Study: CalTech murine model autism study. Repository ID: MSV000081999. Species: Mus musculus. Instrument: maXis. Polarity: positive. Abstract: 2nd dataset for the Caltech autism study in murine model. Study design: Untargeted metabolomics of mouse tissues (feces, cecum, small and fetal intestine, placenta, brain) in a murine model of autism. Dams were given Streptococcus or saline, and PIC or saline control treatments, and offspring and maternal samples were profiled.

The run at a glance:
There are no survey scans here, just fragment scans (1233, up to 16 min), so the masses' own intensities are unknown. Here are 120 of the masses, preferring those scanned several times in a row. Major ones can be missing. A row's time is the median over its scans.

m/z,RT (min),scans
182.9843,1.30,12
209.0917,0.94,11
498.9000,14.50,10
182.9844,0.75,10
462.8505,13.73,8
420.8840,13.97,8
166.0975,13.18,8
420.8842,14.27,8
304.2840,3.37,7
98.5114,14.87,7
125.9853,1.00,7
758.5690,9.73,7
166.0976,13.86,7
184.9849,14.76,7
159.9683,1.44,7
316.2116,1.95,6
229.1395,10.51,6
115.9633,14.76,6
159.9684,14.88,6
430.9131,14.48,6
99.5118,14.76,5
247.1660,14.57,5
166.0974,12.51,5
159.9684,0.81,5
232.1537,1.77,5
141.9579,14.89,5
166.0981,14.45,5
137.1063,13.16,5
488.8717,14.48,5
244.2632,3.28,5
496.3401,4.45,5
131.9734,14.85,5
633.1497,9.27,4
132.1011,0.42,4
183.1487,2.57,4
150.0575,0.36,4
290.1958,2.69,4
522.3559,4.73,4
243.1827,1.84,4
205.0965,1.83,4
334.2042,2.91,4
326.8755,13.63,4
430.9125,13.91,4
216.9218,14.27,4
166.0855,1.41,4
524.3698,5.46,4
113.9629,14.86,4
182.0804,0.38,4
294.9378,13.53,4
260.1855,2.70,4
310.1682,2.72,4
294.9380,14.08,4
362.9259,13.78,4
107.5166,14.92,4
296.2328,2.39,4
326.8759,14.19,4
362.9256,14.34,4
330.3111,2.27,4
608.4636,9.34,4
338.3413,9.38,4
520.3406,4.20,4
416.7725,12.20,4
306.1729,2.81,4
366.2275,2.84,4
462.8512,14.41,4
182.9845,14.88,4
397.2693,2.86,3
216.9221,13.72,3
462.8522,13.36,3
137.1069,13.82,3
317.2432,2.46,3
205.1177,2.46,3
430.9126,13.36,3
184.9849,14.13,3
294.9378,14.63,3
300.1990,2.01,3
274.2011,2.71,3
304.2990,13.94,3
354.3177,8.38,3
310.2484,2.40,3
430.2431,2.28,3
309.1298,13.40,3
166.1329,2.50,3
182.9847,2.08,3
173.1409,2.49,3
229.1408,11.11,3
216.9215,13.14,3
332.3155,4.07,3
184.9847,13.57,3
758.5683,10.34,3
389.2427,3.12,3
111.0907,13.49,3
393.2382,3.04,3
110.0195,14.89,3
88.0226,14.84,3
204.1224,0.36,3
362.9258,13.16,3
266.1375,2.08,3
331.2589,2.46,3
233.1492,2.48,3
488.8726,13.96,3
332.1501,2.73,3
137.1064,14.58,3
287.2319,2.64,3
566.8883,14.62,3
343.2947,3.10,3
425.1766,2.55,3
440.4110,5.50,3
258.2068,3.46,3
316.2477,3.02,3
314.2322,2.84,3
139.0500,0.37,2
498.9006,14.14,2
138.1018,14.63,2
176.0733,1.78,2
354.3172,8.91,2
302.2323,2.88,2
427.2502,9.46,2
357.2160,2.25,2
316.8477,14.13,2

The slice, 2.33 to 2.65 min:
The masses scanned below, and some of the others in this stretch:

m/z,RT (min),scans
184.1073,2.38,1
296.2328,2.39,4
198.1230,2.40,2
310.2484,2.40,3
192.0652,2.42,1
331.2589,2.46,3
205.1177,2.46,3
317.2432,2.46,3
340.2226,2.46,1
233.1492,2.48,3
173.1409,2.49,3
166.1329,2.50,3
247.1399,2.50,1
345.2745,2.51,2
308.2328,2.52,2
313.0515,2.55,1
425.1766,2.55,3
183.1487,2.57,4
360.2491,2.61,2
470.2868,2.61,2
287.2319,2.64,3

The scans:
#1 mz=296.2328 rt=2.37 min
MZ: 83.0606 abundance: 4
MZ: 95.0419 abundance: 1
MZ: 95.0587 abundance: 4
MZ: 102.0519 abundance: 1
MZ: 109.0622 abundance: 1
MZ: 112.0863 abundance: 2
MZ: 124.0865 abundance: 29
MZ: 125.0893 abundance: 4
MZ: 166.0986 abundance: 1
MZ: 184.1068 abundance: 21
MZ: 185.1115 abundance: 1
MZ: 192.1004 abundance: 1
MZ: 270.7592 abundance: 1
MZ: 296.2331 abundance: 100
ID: C16H30N3O2+; most likely C16H29N3O2 as [M+H]+. No structure assigned.
Fragment ions:
83.0606 C4H7N2+
112.0863 C5H10N3+ (C11H20O2 lost)
124.0865 C6H10N3+ (C10H20O2 lost)
184.1068 C8H14N3O2+ (C8H16 lost)
296.2331 precursor

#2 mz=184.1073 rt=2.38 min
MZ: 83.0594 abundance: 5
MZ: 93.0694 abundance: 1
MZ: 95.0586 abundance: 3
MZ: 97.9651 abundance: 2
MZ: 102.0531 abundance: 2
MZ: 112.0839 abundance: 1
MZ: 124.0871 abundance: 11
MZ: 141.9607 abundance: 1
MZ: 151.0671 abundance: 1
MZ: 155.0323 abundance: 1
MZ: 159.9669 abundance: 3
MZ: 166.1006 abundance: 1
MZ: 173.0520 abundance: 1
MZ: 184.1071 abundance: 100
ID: Mass differences fit C2H4O2 to 124.0871. By mass alone: 93.0694 C7H9+. Formula: undetermined. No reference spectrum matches.

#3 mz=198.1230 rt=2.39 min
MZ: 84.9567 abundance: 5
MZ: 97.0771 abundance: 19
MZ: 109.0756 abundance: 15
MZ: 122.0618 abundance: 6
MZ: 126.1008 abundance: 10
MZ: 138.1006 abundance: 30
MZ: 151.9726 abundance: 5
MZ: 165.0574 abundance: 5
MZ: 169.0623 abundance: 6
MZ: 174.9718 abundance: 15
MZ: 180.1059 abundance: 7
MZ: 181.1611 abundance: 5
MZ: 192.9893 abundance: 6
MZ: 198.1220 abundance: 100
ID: Mass differences fit C2H4O2 to 138.1006. By mass alone: 109.0756 C6H9N2+, 97.0771 C5H9N2+. Formula: undetermined. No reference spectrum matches.

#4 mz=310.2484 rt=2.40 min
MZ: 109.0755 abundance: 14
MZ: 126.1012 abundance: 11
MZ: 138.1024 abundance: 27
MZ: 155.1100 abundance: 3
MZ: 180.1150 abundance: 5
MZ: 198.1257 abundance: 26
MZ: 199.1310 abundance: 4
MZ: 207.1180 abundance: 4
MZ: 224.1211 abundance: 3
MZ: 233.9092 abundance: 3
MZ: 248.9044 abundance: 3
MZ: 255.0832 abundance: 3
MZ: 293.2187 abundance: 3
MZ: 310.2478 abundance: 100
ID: Ranked ion formulas (unconfirmed): C17H32N3O2+, score 0.74. The first would be C17H31N3O2 as [M+H]+. If C17H32N3O2+: fragments: 138.1024 C7H12N3+, 126.1012 C6H12N3+, 109.0755 C6H9N2+. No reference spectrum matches.

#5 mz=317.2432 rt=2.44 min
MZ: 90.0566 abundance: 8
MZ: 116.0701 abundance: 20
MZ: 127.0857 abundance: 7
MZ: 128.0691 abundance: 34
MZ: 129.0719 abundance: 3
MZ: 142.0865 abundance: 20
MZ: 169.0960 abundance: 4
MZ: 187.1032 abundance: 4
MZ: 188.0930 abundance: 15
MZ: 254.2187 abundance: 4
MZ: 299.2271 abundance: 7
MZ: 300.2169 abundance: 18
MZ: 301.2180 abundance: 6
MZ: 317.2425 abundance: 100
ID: C16H33N2O4+; most likely C16H32N2O4 as [M+H]+. No structure assigned. A better scan would help confirm this.
Fragment ions:
116.0701 C5H10NO2+
127.0857 C6H11N2O+ (C10H22O3 lost)
128.0691 C6H10NO2+ (C10H23NO2 lost)
142.0865 C7H12NO2+ (C9H21NO2 lost)
169.0960 C8H13N2O2+
300.2169 C16H30NO4+ (NH3 lost)
317.2425 precursor

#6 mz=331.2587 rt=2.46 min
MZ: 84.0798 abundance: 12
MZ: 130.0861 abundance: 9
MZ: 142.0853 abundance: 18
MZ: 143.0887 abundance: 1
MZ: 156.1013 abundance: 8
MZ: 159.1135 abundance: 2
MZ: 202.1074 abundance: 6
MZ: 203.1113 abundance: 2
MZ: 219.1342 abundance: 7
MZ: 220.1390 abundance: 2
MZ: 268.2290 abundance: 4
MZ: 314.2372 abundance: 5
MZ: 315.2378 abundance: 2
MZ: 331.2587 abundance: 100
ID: C17H35N2O4+; most likely C17H34N2O4 as [M+H]+. No structure assigned. Likely class: Carboxylic acids and derivatives.
Fragment ions:
84.0798 C5H10N+
130.0861 C6H12NO2+
142.0853 C7H12NO2+ (C10H23NO2 lost)
156.1013 C8H14NO2+ (C9H21NO2 lost)
159.1135 C7H15N2O2+ (C10H20O2 lost)
202.1074 C9H16NO4+ (C8H19N lost)
219.1342 C9H19N2O4+ (C8H16 lost)
331.2587 precursor

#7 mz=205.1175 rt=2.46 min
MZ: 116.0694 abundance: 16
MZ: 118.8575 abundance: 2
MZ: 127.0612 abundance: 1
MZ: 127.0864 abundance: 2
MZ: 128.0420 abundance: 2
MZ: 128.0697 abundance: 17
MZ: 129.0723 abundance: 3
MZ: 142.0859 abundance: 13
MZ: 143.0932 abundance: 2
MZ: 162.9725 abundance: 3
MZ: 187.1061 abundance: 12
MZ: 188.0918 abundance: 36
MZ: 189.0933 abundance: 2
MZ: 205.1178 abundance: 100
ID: The ion is C8H17N2O4+.
Fragment ions:
116.0694 C5H10NO2+ (C3H7NO2 lost)
127.0864 C6H11N2O+ (C2H6O3 lost)
128.0697 C6H10NO2+ (C2H7NO2 lost)
142.0859 C7H12NO2+ (CH5NO2 lost)
187.1061 C8H15N2O3+ (H2O lost)
188.0918 C8H14NO4+ (NH3 lost)
205.1178 precursor

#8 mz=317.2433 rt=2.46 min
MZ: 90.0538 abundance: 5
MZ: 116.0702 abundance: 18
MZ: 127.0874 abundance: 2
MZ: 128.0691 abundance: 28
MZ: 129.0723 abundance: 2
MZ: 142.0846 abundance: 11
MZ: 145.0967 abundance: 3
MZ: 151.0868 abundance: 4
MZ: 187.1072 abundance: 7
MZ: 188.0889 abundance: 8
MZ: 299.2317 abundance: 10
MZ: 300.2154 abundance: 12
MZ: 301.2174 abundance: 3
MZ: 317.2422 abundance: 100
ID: C16H33N2O4+; most likely C16H32N2O4 as [M+H]+. No structure assigned. A better scan would help confirm this.
Fragment ions:
90.0538 C3H8NO2+
116.0702 C5H10NO2+
127.0874 C6H11N2O+ (C10H22O3 lost)
128.0691 C6H10NO2+ (C10H23NO2 lost)
145.0967 C6H13N2O2+ (C10H20O2 lost)
151.0868 C8H11N2O+
187.1072 C8H15N2O3+ (C8H18O lost)
299.2317 C16H31N2O3+ (H2O lost)
300.2154 C16H30NO4+ (NH3 lost)
317.2422 precursor

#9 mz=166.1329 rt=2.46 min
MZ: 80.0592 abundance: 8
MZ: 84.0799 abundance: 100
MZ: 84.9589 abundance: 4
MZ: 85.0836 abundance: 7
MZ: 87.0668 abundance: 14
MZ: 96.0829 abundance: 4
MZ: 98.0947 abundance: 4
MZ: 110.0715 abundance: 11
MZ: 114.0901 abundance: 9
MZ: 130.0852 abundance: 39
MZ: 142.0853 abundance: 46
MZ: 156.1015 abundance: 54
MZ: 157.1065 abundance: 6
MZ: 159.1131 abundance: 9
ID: Best ion formula, uncertain: C9H16N3+. Some main peaks are unassigned, so the spectrum may be mixed.

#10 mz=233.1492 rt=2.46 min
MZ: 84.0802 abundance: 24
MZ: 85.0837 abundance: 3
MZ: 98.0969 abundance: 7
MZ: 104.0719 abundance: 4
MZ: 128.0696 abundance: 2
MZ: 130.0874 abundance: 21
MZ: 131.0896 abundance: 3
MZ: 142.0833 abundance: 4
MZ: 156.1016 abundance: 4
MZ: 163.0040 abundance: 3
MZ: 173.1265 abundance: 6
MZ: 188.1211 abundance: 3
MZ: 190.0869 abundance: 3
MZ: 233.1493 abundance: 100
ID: C10H21N2O4+; most likely C10H20N2O4 as [M+H]+. No structure assigned.

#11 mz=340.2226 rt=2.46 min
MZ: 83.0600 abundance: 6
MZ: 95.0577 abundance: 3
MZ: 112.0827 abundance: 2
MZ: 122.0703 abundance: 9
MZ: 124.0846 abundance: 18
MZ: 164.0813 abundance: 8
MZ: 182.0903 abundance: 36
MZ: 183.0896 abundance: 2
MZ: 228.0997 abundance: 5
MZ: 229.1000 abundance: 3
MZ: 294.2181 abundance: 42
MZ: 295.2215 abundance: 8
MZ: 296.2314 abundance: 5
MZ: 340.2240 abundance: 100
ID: C17H30N3O4+; most likely C17H29N3O4 as [M+H]+. No structure assigned. Likely class: Carboxylic acids and derivatives.
Ranked candidates for C17H29N3O4 [M+H]+:
0.20 CCCCCCCCOC(=O)CCNC(Cc1cnc[nH]1)C(=O)O (in silico)
0.80 none of these
Fragment ions:
83.0600 C4H7N2+
122.0703 C6H8N3+
164.0813 C8H10N3O+ (C9H20O3 lost)
294.2181 C16H28N3O2+ (CH2O2 lost)
296.2314 C16H30N3O2+ (CO2 lost)
340.2240 precursor

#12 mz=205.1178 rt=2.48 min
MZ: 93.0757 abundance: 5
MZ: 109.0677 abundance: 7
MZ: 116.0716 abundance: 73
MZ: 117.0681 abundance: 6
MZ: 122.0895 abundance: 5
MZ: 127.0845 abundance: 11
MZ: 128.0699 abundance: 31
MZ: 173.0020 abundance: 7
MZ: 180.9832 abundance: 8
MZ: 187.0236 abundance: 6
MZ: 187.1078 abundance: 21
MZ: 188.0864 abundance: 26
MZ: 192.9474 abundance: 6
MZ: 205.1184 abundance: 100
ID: C8H17N2O4+; most likely C8H16N2O4 as [M+H]+. No structure assigned. A better scan would help confirm this.
Fragment ions:
116.0716 C5H10NO2+ (C3H7NO2 lost)
128.0699 C6H10NO2+ (C2H7NO2 lost)
187.1078 C8H15N2O3+ (H2O lost)
205.1184 precursor

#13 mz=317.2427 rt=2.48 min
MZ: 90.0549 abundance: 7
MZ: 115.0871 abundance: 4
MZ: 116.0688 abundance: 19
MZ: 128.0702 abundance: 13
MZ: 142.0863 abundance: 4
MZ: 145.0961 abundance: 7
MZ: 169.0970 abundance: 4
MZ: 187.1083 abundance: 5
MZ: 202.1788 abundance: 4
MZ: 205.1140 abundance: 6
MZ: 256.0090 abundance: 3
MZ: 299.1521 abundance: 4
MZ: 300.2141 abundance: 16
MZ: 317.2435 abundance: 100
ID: Best ion formula, uncertain: C16H33N2O4+.

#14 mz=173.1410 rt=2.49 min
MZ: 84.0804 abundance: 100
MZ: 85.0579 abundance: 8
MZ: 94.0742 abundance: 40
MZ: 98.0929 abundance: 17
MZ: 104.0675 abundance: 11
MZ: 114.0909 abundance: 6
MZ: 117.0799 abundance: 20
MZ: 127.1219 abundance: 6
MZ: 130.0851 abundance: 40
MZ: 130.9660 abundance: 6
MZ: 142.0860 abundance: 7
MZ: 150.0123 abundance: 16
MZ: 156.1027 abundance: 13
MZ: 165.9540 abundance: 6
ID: By mass alone: 84.0804 C5H10N+. Formula: undetermined. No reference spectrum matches.

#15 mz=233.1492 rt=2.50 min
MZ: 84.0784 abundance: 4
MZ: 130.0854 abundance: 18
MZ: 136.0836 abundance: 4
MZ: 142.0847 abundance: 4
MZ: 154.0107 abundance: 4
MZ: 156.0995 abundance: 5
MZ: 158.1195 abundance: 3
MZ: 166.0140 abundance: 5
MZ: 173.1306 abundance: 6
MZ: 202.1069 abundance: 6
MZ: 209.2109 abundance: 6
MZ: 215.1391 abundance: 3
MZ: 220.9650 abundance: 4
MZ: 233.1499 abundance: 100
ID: C10H21N2O4+; most likely C10H20N2O4 as [M+H]+. No structure assigned.

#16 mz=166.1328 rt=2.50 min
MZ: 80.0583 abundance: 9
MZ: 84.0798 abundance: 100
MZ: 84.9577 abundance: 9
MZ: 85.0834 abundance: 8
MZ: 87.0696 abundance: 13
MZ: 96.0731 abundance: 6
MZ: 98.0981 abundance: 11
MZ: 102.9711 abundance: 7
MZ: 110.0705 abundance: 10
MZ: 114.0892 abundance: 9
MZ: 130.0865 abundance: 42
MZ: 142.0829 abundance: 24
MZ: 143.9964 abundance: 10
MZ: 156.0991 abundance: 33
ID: Best ion formula, uncertain: C9H16N3+. Some main peaks are unassigned, so the spectrum may be mixed.

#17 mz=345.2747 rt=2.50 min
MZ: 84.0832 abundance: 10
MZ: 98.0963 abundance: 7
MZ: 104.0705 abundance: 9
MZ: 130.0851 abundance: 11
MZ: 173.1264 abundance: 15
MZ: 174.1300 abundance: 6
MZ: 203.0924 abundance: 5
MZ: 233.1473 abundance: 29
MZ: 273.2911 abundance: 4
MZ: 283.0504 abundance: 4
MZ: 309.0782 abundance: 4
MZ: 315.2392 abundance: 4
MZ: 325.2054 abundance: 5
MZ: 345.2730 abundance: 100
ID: C18H37N2O4+; most likely C18H36N2O4 as [M+H]+. No structure assigned.
Fragment ions:
98.0963 C6H12N+
104.0705 C4H10NO2+
130.0851 C6H12NO2+
233.1473 C10H21N2O4+ (C8H16 lost)
273.2911 C16H37N2O+ (C2O3 lost)
345.2730 precursor

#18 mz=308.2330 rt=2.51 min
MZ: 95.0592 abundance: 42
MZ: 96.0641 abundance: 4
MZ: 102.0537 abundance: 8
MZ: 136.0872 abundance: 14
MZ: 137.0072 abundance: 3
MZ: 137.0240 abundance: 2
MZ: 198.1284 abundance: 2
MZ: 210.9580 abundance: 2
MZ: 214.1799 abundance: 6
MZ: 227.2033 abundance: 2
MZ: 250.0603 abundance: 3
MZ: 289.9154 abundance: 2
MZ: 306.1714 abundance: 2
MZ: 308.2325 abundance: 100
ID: Best ion formula, uncertain: C17H30N3O2+.
Fragment ions:
95.0592 C5H7N2+
102.0537 C4H8NO2+
136.0872 C7H10N3+ (C10H20O2 lost)
198.1284 C14H16N+
214.1799 C12H24NO2+ (C5H6N2 lost)
308.2325 precursor

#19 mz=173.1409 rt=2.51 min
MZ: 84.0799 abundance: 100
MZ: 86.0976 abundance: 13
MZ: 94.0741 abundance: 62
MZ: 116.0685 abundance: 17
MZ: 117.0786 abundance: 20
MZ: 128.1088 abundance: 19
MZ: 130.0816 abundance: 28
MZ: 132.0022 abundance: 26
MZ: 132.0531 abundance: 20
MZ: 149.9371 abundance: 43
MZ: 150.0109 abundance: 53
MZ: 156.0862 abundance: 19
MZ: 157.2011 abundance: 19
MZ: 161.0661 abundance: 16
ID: Mass differences fit C4H8 to 117.0786. By mass alone: 86.0976 C5H12N+. Formula: undetermined. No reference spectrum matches.

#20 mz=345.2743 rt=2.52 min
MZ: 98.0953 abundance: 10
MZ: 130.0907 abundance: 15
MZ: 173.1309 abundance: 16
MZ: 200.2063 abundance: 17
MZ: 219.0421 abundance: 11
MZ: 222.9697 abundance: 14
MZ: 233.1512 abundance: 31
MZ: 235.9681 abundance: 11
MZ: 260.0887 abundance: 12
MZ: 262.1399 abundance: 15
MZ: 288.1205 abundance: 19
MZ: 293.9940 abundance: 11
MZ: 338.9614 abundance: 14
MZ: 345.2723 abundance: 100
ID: The ion is C18H37N2O4+. A better scan would help confirm this.

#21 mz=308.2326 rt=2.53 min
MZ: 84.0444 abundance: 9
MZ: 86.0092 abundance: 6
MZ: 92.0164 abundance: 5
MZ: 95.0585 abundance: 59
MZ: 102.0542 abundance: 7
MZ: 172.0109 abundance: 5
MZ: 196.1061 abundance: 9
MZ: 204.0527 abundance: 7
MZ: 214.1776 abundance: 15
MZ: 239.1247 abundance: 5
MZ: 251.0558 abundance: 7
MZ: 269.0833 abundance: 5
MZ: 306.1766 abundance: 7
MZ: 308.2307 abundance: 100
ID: By mass alone: 102.0542 C4H8NO2+, 84.0444 C4H6NO+. Formula: undetermined. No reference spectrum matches.

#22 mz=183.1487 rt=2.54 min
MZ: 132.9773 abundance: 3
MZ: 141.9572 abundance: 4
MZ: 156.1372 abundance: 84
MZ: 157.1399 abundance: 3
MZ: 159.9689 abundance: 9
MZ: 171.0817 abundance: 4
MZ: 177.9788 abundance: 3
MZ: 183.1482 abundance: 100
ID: C10H19N2O+; most likely C10H18N2O as [M+H]+. No structure assigned. A better scan would help confirm this.
Fragment ions:
156.1372 C9H18NO+ (HCN lost)
183.1482 precursor

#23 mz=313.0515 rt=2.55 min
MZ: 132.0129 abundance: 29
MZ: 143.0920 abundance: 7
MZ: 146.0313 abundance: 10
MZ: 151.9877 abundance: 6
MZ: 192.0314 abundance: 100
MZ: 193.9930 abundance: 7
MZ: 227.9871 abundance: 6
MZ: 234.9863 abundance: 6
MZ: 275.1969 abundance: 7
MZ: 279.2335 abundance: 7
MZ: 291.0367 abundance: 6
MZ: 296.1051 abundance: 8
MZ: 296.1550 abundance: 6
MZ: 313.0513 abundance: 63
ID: [M+H]+ of C9H16N2O6S2; probably CC(NC(CSSCC(N)C(=O)O)C(=O)O)C(=O)O or a near isomer. Likely class: Carboxylic acids and derivatives.
Ranked candidates for C9H16N2O6S2 [M+H]+:
0.21 CC(NC(CSSCC(N)C(=O)O)C(=O)O)C(=O)O
0.79 none of these
Fragment ions:
192.0314 C6H10NO4S+ (C3H7NO2S lost)
193.9930 C5H8NO3S2+ (C4H9NO3 lost)
313.0513 precursor

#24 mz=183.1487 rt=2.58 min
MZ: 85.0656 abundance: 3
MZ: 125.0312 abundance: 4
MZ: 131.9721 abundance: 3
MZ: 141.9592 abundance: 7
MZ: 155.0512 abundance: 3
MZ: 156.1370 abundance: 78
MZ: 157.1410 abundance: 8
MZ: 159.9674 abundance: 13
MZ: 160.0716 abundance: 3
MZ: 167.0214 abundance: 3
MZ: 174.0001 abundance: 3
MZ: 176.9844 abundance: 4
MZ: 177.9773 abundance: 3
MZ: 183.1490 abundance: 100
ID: C10H19N2O+; most likely C10H18N2O as [M+H]+. No structure assigned. A better scan would help confirm this.
Fragment ions:
85.0656 C5H9O+ (C5H10N2 lost)
156.1370 C9H18NO+ (HCN lost)
183.1490 precursor

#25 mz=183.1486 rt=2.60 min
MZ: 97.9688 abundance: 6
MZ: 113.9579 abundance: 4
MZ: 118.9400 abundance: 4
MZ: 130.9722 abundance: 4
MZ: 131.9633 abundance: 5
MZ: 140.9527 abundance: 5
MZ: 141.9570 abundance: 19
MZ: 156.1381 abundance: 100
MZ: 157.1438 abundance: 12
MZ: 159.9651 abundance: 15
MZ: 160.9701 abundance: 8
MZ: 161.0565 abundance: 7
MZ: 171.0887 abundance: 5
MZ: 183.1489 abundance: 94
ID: Best ion formula, uncertain: C10H19N2O+.
Fragment ions:
156.1381 C9H18NO+ (HCN lost)
183.1489 precursor

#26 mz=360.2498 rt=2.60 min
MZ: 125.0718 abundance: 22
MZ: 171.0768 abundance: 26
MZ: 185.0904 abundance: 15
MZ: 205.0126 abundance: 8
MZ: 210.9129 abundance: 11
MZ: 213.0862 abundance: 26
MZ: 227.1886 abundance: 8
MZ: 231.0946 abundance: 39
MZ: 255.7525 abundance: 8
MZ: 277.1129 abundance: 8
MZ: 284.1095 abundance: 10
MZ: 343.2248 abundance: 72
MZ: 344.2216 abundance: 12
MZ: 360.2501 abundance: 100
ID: The ion is C17H34N3O5+. Likely class: Carboxylic acids and derivatives. A better scan would help confirm this.
Fragment ions:
125.0718 C6H9N2O+
171.0768 C7H11N2O3+ (C10H23NO2 lost)
185.0904 C8H13N2O3+ (C9H21NO2 lost)
343.2248 C17H31N2O5+ (NH3 lost)
360.2501 precursor

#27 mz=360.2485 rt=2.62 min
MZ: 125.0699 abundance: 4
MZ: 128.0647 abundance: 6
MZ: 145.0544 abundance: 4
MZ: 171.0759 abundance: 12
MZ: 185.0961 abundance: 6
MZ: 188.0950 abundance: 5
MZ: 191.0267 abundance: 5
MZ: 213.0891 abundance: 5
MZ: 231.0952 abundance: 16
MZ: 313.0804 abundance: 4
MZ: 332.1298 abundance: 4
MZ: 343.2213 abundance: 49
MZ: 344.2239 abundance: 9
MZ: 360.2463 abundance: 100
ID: The ion is C17H34N3O5+. A better scan would help confirm this.
Fragment ions:
125.0699 C6H9N2O+
171.0759 C7H11N2O3+ (C10H23NO2 lost)
185.0961 C13H13O+
231.0952 C9H15N2O5+ (C8H19N lost)
343.2213 C17H31N2O5+ (NH3 lost)
360.2463 precursor

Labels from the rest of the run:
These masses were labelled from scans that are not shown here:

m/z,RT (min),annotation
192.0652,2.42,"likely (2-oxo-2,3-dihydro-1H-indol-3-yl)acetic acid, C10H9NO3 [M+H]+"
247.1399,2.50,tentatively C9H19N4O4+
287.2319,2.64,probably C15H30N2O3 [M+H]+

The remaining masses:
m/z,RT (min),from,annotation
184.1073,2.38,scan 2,unassigned
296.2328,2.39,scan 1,probably C16H29N3O2 [M+H]+
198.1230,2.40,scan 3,unassigned
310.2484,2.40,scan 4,unassigned
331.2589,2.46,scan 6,probably C17H34N2O4 [M+H]+
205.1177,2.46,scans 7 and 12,probably C8H16N2O4 [M+H]+
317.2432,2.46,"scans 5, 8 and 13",probably C16H32N2O4 [M+H]+
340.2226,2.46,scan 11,probably C17H29N3O4 [M+H]+
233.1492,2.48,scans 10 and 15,probably C10H20N2O4 [M+H]+
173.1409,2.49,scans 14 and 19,unassigned
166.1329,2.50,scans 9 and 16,tentatively C9H16N3+ (the spectrum may be mixed)
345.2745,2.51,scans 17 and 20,probably C18H36N2O4 [M+H]+
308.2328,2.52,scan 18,tentatively C17H30N3O2+
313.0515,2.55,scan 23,"likely CC(NC(CSSCC(N)C(=O)O)C(=O)O)C(=O)O or an isomer, C9H16N2O6S2 [M+H]+"
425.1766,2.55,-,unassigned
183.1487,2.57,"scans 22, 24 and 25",probably C10H18N2O [M+H]+
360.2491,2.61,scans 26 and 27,probably C17H34N3O5+
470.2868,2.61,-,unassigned